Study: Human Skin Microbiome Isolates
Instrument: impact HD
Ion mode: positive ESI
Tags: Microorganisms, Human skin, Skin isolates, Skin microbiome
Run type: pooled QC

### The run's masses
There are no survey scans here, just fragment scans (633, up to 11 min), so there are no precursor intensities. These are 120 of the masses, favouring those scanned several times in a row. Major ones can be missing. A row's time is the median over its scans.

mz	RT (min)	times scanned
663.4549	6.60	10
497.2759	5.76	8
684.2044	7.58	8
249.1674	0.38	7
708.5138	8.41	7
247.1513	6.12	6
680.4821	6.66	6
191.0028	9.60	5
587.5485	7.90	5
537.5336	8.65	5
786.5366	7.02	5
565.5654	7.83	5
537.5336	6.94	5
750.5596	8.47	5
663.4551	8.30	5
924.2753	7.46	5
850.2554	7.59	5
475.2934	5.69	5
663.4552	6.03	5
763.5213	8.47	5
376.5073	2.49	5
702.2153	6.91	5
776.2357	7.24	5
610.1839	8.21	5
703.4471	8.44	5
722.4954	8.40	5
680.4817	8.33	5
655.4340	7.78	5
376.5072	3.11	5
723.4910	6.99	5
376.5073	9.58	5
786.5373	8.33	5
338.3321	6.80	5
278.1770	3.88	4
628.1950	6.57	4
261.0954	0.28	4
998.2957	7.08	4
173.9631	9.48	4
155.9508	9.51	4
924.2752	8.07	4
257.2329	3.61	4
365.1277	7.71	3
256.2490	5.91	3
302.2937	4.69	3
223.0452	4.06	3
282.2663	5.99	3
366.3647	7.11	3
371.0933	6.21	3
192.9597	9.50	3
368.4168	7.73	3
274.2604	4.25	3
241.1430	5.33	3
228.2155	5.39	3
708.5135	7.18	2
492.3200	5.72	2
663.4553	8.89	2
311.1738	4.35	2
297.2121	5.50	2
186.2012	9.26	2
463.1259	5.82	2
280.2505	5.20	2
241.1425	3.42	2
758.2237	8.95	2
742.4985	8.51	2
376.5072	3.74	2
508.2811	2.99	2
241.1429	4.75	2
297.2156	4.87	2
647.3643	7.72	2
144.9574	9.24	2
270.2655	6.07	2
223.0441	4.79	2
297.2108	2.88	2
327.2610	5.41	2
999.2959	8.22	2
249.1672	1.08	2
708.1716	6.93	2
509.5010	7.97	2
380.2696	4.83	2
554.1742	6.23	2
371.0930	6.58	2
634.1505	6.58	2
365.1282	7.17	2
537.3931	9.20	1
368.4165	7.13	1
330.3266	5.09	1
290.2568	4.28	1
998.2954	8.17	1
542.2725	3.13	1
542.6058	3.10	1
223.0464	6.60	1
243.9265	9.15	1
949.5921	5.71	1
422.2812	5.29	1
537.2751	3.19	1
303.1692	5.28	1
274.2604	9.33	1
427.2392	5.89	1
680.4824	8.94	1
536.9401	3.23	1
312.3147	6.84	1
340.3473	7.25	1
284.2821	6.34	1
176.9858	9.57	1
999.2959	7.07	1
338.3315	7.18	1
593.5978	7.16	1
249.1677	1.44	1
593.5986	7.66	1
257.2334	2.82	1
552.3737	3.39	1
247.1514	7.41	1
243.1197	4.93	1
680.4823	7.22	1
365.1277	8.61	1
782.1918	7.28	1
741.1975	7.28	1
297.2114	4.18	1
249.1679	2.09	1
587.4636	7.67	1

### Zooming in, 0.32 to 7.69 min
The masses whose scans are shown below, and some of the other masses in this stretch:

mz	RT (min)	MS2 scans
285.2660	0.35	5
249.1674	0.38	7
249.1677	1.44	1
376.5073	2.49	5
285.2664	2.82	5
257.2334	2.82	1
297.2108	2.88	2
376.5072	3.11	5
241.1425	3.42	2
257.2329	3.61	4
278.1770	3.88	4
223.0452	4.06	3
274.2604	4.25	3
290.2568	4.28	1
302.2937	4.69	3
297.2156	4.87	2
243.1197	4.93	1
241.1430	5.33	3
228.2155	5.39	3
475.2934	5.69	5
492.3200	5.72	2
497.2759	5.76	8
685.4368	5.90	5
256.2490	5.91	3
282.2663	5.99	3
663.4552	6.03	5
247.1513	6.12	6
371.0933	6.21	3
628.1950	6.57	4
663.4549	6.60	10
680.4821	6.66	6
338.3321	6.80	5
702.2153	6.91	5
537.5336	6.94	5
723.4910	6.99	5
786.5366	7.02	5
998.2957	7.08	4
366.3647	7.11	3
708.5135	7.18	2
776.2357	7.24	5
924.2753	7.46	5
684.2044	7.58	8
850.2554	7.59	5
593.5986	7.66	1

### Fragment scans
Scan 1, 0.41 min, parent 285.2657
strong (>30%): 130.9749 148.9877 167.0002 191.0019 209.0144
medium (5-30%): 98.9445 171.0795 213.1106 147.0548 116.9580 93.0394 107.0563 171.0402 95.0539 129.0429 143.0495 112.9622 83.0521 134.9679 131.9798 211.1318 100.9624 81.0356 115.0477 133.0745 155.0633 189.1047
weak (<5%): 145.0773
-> Unassigned.

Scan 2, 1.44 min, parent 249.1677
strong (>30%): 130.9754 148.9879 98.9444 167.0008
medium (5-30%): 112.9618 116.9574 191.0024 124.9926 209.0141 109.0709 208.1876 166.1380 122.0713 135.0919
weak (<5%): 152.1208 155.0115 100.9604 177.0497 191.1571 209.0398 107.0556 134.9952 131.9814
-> Unassigned.

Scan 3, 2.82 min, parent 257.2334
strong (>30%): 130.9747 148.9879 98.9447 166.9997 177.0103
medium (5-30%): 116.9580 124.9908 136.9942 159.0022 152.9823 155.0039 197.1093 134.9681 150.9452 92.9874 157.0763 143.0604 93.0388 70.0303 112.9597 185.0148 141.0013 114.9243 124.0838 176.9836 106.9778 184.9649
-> Unknown.

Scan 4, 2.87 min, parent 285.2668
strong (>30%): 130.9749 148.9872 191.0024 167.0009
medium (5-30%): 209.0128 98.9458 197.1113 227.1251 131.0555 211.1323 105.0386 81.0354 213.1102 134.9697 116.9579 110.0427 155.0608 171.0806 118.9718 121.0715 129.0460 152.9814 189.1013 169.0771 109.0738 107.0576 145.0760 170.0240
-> Not annotated.

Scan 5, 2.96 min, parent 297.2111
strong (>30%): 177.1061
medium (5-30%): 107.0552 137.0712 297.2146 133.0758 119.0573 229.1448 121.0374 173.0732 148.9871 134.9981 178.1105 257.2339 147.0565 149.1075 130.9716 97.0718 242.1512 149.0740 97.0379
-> Not annotated.

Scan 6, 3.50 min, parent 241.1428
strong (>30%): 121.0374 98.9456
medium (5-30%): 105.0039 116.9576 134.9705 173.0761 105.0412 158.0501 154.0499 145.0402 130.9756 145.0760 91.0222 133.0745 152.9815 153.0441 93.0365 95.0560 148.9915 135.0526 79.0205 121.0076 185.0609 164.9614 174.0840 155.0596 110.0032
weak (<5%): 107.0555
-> No annotation.

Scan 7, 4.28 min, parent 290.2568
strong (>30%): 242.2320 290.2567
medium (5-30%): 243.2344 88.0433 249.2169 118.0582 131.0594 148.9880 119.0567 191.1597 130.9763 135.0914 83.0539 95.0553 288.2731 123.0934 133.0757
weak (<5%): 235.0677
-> Not annotated.

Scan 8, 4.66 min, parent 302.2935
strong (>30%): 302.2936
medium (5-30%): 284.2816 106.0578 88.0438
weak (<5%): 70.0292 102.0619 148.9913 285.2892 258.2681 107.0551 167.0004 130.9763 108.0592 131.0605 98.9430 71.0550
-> Mass differences fit H2O to 284.2816.

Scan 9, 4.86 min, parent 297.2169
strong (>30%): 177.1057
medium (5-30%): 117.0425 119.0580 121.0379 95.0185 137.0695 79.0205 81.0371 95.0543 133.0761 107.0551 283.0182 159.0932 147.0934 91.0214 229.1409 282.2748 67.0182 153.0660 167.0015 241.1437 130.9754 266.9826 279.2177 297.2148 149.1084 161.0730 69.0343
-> No confident match or formula.

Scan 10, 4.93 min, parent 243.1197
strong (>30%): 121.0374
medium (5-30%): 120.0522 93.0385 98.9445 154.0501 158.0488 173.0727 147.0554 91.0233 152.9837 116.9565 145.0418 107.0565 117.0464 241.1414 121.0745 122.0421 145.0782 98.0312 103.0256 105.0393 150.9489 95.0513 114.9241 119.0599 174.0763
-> No annotation.

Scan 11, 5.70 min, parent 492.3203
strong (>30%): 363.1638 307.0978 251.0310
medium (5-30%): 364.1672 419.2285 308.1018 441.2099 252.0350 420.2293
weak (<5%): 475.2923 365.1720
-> Tentative composition C26H38N9O+. This ion alone may not settle the call. Much of the strong signal is not assigned to this ion.

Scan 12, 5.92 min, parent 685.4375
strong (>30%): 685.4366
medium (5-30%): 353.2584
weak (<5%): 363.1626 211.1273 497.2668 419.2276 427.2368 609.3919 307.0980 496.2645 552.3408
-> Ion formula C42H63NaO4P+; adduct and structure open. This ion alone may not settle the call.

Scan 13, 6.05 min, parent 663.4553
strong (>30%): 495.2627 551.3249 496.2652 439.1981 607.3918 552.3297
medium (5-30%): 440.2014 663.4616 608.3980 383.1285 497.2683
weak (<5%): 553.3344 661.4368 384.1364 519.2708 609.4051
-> Tentative composition C42H64O4P+. The call may need more than this one scan.

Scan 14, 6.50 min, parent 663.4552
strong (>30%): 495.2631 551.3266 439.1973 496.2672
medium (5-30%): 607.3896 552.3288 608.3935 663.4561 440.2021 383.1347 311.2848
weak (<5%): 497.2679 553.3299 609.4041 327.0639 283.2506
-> Tris(2,4-di-tert-butylphenyl)phosphate, C42H63O4P, [M+H]+, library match (level 2). SMILES CC(C)(C)c1ccc(OP(=O)(Oc2ccc(C(C)(C)C)cc2C(C)(C)C)Oc2ccc(C(C)(C)C)cc2C(C)(C)C)c(C(C)(C)C)c1.
Annotated peaks:
663.4561: C42H64O4P+ precursor
607.3896: C38H56O4P+ loss of C4H8
551.3266: C34H48O4P+ loss of C8H16

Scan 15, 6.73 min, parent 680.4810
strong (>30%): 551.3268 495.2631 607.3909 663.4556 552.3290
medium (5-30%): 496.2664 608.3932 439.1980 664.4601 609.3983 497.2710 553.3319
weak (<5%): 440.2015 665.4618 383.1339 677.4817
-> This mass peaks at the same time as that of scan 14, and the two masses fit one molecule, C42H63O4P, as [M+H]+ there and [M+NH4]+ here. [M+NH4]+ of C42H63O4P; probably Tris(2,4-di-tert-butylphenyl)phosphate, CC(C)(C)c1ccc(OP(=O)(Oc2ccc(C(C)(C)C)cc2C(C)(C)C)Oc2ccc(C(C)(C)C)cc2C(C)(C)C)c(C(C)(C)C)c1 or a near isomer.
Annotated peaks:
663.4556: C42H64O4P+ loss of NH3
607.3909: C38H56O4P+ loss of C4H11N
551.3268: C34H48O4P+ loss of C8H19N
Structure candidates for C42H63O4P [M+NH4]+, most likely first:
Tris(2,4-di-tert-butylphenyl)phosphate, CC(C)(C)c1ccc(OP(=O)(Oc2ccc(C(C)(C)C)cc2C(C)(C)C)Oc2ccc(C(C)(C)C)cc2C(C)(C)C)c(C(C)(C)C)c1, p=41%
something else, p=59%

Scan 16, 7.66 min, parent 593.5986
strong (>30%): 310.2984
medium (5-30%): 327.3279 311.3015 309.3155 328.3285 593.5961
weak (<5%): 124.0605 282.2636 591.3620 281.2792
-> Formula candidates: C38H77N2O2+ 0.90. Top candidate: [M+H]+ of C38H76N2O2.

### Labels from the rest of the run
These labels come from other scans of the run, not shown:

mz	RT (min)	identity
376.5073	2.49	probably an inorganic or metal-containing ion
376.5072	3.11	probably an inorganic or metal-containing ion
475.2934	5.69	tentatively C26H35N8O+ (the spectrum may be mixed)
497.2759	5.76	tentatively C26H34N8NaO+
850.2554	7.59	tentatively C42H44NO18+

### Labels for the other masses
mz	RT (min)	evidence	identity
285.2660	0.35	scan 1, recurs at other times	unassigned (perhaps background, or a peak's tail)
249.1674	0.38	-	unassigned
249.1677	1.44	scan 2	unassigned
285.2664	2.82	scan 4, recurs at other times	unassigned (perhaps background, or a peak's tail)
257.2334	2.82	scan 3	unassigned
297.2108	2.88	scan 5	unassigned
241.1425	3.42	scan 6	unassigned
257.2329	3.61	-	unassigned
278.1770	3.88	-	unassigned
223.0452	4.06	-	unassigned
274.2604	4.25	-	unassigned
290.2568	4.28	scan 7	unassigned
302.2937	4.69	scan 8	unassigned
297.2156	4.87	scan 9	unassigned
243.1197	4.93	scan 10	unassigned
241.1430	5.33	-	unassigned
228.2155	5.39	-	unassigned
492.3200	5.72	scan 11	tentatively C26H38N9O+ (the spectrum may be mixed)
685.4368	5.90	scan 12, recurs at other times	probably C42H63NaO4P+ (perhaps background, or a peak's tail)
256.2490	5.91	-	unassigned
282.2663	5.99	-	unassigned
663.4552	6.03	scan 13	tentatively C42H64O4P+
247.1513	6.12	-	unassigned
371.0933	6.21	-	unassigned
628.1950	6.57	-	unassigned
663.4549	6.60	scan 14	putatively Tris(2,4-di-tert-butylphenyl)phosphate, C42H63O4P [M+H]+, usually a lab contaminant
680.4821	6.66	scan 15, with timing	probably [M+NH4]+ of the molecule that gives 663.4549 (putatively Tris(2,4-di-tert-butylphenyl)phosphate), usually a lab contaminant
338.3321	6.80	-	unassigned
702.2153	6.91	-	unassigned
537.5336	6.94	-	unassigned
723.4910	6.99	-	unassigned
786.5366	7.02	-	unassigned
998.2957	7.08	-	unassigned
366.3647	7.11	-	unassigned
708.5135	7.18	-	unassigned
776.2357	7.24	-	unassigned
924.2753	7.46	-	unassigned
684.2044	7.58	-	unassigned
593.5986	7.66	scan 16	unassigned

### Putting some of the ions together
- At 6.60 min, 2 masses probably come from one molecule, putatively Tris(2,4-di-tert-butylphenyl)phosphate (C42H63O4P), usually a lab contaminant: 663.4549 [M+H]+ and 680.4821 [M+NH4]+.